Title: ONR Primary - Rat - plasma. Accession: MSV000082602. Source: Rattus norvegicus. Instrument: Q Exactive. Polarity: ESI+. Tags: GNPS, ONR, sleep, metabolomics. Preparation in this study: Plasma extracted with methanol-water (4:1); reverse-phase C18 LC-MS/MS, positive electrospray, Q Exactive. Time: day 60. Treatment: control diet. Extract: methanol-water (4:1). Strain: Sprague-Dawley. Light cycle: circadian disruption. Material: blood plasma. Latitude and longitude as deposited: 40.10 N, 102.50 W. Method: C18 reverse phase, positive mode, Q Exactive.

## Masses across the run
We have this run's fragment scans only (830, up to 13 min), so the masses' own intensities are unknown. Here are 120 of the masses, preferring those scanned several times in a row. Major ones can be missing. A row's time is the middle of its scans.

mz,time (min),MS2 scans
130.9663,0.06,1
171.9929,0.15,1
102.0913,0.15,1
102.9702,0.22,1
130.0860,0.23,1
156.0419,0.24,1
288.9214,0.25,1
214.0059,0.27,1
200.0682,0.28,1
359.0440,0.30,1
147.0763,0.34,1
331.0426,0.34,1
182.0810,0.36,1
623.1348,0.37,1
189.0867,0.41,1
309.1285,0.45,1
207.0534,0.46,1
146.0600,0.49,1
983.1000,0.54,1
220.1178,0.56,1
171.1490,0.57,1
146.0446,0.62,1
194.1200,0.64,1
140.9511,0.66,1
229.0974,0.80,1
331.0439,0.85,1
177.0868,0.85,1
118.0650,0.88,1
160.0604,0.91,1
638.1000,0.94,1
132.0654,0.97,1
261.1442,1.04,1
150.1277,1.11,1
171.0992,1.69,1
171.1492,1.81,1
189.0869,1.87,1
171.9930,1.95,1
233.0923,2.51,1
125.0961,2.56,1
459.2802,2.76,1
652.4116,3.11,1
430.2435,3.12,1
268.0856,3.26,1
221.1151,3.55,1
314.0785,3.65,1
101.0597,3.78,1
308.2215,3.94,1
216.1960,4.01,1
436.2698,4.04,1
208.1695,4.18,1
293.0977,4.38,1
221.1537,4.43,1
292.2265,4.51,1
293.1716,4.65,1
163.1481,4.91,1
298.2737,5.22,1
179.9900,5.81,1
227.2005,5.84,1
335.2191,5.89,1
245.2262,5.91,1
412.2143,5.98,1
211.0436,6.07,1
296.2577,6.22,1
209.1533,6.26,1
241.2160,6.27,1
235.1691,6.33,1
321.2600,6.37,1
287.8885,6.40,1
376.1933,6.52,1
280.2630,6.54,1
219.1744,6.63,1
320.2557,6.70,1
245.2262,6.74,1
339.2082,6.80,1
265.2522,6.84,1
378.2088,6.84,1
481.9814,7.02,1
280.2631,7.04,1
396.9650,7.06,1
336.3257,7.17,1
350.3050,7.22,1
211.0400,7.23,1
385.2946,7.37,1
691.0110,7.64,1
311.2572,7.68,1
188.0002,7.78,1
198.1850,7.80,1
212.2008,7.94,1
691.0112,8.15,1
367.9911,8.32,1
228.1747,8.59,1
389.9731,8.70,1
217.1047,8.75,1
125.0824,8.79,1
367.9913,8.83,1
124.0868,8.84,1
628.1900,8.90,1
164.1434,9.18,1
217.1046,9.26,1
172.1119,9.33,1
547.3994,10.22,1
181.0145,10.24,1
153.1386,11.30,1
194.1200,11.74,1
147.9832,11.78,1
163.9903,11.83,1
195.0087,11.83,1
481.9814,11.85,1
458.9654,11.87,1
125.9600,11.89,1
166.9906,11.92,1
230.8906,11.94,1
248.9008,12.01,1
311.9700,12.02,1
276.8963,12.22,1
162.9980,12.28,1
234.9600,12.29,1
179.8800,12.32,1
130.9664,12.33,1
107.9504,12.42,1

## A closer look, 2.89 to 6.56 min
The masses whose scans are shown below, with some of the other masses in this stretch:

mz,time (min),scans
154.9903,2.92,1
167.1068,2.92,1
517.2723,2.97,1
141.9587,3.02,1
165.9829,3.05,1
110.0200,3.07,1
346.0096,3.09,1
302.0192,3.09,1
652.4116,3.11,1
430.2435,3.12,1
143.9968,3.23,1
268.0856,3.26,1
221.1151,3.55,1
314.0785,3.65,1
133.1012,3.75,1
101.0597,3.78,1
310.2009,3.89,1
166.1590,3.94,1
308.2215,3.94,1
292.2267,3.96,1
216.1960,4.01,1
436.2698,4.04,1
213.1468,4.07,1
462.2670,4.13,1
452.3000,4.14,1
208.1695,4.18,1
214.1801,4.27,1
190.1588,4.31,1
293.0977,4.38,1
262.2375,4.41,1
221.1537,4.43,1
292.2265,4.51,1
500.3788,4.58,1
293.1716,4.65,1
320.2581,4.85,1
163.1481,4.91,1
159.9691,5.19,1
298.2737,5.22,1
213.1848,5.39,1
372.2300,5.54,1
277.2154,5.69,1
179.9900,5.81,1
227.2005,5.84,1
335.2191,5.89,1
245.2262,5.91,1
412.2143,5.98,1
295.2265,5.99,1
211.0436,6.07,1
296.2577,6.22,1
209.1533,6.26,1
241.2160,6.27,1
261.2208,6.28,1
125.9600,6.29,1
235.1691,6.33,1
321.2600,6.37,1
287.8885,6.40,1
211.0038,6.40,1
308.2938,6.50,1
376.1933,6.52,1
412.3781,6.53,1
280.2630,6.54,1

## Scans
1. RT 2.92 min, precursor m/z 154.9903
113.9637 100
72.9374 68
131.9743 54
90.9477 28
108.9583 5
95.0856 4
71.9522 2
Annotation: Likely inorganic or metal-containing ion.

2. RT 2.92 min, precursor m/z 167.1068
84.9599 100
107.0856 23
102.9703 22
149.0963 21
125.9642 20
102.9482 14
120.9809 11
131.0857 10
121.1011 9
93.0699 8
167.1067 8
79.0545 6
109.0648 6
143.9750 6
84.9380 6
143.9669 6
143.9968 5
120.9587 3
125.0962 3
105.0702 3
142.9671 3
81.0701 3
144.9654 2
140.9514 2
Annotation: Composition C10H15O2+; not identified further. This scan alone may not settle the call. Some main peaks are unassigned, so the spectrum may be mixed.

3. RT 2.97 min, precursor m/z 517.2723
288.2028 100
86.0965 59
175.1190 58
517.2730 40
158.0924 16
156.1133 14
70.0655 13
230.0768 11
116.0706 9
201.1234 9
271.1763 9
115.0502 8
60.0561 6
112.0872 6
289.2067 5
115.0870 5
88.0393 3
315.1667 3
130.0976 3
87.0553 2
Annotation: C20H37N8O8+; most likely C20H36N8O8 as [M+H]+. No structure assigned.
Peak assignments: 517.2730 C20H37N8O8+ precursor | 288.2028 C12H26N5O3+ | 271.1763 C12H23N4O3+ | 230.0768 C8H12N3O5+ | 201.1234 C9H17N2O3+ | 175.1190 C6H15N4O2+ | 158.0924 C6H12N3O2+ | 156.1133 C7H14N3O+ | 116.0706 C5H10NO2+ | 115.0870 C5H11N2O+ | 115.0502 C4H7N2O2+ | 112.0872 C5H10N3+ | 86.0965 C5H12N+ | 70.0655 C4H8N+

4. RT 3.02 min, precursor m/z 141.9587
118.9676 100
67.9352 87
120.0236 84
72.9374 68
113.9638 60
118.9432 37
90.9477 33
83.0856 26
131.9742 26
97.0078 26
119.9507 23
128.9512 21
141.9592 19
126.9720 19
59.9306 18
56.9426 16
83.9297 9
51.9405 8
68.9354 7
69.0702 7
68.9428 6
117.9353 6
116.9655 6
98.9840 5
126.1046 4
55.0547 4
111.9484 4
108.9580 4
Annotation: Likely inorganic or metal-containing ion.

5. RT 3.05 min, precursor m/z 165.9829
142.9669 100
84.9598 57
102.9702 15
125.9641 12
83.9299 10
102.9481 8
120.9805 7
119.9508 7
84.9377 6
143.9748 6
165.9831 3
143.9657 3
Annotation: Likely inorganic or metal-containing ion.

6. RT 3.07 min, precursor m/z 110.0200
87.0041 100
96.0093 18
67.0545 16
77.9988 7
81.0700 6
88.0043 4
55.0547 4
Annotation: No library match. No confident formula.

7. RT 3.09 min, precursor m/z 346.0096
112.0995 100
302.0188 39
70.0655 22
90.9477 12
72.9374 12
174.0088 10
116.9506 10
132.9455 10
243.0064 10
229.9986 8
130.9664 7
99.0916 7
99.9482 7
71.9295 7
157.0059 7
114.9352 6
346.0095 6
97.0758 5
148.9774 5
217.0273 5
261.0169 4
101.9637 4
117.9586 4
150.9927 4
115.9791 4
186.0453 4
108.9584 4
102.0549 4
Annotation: Reads as iron adduct ion (FeC10H14N2O8+).

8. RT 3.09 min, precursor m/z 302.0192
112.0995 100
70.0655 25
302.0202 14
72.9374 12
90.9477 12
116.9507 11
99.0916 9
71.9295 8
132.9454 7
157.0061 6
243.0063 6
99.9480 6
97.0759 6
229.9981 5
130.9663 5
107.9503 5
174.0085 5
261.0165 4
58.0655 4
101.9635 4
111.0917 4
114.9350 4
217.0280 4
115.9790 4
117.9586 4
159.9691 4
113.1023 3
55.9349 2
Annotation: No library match. No confident formula. By mass alone: 99.0916 C5H11N2+, 97.0759 C5H9N2+, 70.0655 C4H8N+. Often a marker: 70.0655 (proline immonium); isomers are possible.

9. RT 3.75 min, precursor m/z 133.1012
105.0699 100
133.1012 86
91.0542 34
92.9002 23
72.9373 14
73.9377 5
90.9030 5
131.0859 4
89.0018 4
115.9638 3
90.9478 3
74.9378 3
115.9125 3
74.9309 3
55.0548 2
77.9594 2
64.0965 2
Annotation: C10H13+; most likely C10H14O as [M+H-H2O]+. No structure assigned. This scan alone may not settle the call.
Candidates for C10H14O [M+H-H2O]+, with the chance of each: Perillaldehyde, C=C(C)C1CC=C(C=O)CC1 0.07 | p-Cymen-8-ol, Cc1ccc(C(C)(C)O)cc1 0.04 | something else 0.89
Peak assignments: 133.1012 C10H13+ precursor | 105.0699 C8H9+ | 91.0542 C7H7+

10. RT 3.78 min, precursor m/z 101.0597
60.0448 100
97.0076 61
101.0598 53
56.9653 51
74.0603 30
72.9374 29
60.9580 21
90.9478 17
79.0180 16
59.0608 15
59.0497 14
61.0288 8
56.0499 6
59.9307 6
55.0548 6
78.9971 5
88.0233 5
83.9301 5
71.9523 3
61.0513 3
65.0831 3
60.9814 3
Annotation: Tentative composition C5H9O2+. The call may need more than this one scan. Some main peaks are unassigned, so the spectrum may be mixed.

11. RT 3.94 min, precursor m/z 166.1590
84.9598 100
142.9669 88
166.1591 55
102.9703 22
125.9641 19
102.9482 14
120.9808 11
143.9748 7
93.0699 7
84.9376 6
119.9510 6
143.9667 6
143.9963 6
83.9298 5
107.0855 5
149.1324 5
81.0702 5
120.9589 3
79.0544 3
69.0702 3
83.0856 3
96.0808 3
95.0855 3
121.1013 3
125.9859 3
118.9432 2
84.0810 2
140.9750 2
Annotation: Composition C11H20N+; not identified further. May be an in-source fragment. Some main peaks are unassigned, so the spectrum may be mixed.

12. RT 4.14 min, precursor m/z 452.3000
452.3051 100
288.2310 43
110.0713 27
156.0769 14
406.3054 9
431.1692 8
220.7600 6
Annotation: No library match. No confident formula. By mass alone: 156.0769 C6H10N3O2+, 110.0713 C5H8N3+. Often a marker: 110.0713 (histidine immonium); isomers are possible.

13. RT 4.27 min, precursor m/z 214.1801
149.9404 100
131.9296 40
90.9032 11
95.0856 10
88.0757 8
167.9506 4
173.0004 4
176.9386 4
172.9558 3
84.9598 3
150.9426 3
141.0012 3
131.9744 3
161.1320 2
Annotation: Tentative composition C12H24NO2+. The call may need more than this one scan. Some main peaks are unassigned, so the spectrum may be mixed.

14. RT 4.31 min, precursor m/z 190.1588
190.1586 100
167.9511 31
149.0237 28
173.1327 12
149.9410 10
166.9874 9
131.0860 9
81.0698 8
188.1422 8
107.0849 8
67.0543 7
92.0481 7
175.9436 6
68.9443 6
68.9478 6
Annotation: Tentative composition C13H20N+. The call may need more than this one scan.

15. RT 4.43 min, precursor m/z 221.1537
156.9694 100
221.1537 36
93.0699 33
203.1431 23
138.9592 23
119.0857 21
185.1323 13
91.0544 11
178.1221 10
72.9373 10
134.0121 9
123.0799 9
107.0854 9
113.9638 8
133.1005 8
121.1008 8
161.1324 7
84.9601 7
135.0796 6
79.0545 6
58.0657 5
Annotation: Tentative composition C14H21O2+. Another ion of the same compound would help confirm this.

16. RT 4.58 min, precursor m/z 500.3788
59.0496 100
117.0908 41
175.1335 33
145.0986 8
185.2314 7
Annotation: Likely PPG (8), CC(O)COC(C)COC(C)COC(C)COC(C)COC(C)COC(C)COC(C)CO (C24H50O9, [M+NH4]+). Likely class: Organooxygen compounds.
Candidates for C24H50O9 [M+NH4]+, with the chance of each: PPG (8), CC(O)COC(C)COC(C)COC(C)COC(C)COC(C)COC(C)COC(C)CO 0.77 | something else 0.23
Peak assignments: 175.1335 C9H19O3+ | 117.0908 C6H13O2+ | 59.0496 C3H7O+

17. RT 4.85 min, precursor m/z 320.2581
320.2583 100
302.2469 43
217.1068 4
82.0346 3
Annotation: C20H34NO2+; most likely C20H33NO2 as [M+H]+. No structure assigned.
Candidates for C20H33NO2 [M+H]+, with the chance of each: CC(O)C1CCC2C3CCC4NC(=O)CCC4(C)C3CCC12C 0.11 | CC1CC2C3CCC4N(C)C(=O)CC(O)C4(C)C3CCC2(C)C1 0.03 | something else 0.86
Peak assignments: 320.2583 C20H34NO2+ precursor | 302.2469 C20H32NO+

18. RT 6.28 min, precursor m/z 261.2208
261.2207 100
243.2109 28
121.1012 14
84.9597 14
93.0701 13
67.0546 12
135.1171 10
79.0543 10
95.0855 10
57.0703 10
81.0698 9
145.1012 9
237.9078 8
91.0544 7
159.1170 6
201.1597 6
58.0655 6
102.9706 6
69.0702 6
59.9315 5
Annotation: A weak lead: FA 18:3, C18H30O2, [M+H-H2O]+.
Peak assignments: 261.2207 C18H29O+ precursor | 243.2109 C18H27+ | 159.1170 C12H15+ | 145.1012 C11H13+ | 135.1171 C10H15+ | 121.1012 C9H13+ | 95.0855 C7H11+ | 93.0701 C7H9+ | 91.0544 C7H7+ | 81.0698 C6H9+ | 79.0543 C6H7+ | 69.0702 C5H9+ | 67.0546 C5H7+ | 57.0703 C4H9+

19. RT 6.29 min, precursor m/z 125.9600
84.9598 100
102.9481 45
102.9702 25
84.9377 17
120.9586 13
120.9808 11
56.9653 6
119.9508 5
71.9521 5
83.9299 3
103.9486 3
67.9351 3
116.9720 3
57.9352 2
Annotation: Likely inorganic or metal-containing ion.

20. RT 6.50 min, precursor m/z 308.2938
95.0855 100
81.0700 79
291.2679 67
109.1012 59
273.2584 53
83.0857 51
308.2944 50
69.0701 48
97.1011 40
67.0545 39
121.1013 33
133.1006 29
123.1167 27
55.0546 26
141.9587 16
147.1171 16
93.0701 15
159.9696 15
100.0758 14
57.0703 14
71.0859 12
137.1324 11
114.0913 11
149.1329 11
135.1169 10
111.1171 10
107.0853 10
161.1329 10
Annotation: A weak lead: FA 20:2 amide, C20H37NO, [M+H]+.
Peak assignments: 308.2944 C20H38NO+ precursor | 291.2679 C20H35O+ | 273.2584 C20H33+ | 161.1329 C12H17+ | 149.1329 C11H17+ | 147.1171 C11H15+ | 137.1324 C10H17+ | 135.1169 C10H15+ | 133.1006 C10H13+ | 123.1167 C9H15+ | 121.1013 C9H13+ | 114.0913 C6H12NO+ | 111.1171 C8H15+ | 109.1012 C8H13+ | 107.0853 C8H11+ | 100.0758 C5H10NO+ | 97.1011 C7H13+ | 95.0855 C7H11+ | 93.0701 C7H9+ | 83.0857 C6H11+ | 81.0700 C6H9+ | 71.0859 C5H11+ | 69.0701 C5H9+ | 67.0545 C5H7+ | 57.0703 C4H9+ | 55.0546 C4H7+

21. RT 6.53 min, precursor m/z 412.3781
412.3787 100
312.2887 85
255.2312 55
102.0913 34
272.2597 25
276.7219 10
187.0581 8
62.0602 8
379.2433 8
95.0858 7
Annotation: C25H50NO3+; most likely C25H49NO3 as [M+H]+. No structure assigned.
Candidates for C25H49NO3 [M+H]+, with the chance of each: CCCCCCCCCCCCCC(=O)OCCN1C(C)(C)CC(O)CC1(C)C (in silico) 0.18 | something else 0.82
Peak assignments: 412.3787 C25H50NO3+ precursor | 312.2887 C19H38NO2+ | 255.2312 C16H31O2+ | 102.0913 C5H12NO+ | 95.0858 C7H11+ | 62.0602 C2H8NO+

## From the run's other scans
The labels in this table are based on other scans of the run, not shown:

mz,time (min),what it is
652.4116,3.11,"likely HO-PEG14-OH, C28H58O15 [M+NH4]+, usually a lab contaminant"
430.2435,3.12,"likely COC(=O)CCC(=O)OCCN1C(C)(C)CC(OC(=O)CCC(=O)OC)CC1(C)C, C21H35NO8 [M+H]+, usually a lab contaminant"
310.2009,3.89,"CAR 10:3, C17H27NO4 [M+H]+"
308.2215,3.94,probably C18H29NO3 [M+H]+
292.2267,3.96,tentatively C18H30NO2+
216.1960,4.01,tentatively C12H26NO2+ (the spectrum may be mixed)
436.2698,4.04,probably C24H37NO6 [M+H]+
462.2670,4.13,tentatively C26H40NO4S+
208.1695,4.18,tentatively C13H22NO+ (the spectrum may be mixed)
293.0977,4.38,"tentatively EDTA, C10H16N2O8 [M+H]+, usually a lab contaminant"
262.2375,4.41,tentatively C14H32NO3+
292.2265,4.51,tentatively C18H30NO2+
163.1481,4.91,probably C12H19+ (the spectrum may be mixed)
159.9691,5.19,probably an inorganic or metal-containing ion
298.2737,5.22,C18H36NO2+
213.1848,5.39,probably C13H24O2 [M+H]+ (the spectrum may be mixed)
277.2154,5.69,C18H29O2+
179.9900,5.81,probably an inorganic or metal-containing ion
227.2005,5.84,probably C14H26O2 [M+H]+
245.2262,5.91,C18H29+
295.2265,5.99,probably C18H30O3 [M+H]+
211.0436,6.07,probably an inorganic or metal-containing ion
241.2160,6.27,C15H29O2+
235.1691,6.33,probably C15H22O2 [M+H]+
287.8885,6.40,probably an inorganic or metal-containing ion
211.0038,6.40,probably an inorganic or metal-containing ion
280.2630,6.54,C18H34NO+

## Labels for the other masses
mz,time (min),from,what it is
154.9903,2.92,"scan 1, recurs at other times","probably an inorganic or metal-containing ion (perhaps background, or a peak's tail)"
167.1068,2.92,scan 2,probably C10H15O2+ (the spectrum may be mixed)
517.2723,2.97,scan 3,probably C20H36N8O8 [M+H]+
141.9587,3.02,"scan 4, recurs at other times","probably an inorganic or metal-containing ion (perhaps background, or a peak's tail)"
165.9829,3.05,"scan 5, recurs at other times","probably an inorganic or metal-containing ion (perhaps background, or a peak's tail)"
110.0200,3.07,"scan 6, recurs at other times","no label (perhaps background, or a peak's tail)"
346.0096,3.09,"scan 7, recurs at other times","probably an iron adduct ion (perhaps background, or a peak's tail)"
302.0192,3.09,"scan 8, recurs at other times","no label (perhaps background, or a peak's tail)"
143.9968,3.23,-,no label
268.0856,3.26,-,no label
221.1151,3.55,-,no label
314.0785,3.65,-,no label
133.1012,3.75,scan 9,probably C10H14O [M+H-H2O]+
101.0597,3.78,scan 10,tentatively C5H9O2+ (the spectrum may be mixed)
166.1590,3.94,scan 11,probably C11H20N+ (the spectrum may be mixed)
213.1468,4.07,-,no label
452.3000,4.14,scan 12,no label
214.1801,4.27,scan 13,tentatively C12H24NO2+ (the spectrum may be mixed)
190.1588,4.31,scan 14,tentatively C13H20N+
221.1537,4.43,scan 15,tentatively C14H21O2+
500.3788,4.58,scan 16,"likely PPG (8), C24H50O9 [M+NH4]+, usually a lab contaminant"
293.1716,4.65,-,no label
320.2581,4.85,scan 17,probably C20H33NO2 [M+H]+
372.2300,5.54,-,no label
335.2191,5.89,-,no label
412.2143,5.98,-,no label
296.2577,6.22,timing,probably [M+NH4]+ of the molecule that gives 261.2208 (tentatively FA 18:3)
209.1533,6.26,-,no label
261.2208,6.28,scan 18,"tentatively FA 18:3, C18H30O2 [M+H-H2O]+"
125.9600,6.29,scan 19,probably an inorganic or metal-containing ion
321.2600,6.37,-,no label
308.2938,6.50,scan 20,"tentatively FA 20:2 amide, C20H37NO [M+H]+"
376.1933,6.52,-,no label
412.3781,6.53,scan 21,probably C25H49NO3 [M+H]+

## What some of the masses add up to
- At 6.28 min, 2 masses probably come from one molecule, tentatively FA 18:3 (C18H30O2): 261.2208 [M+H-H2O]+ and 296.2577 [M+NH4]+.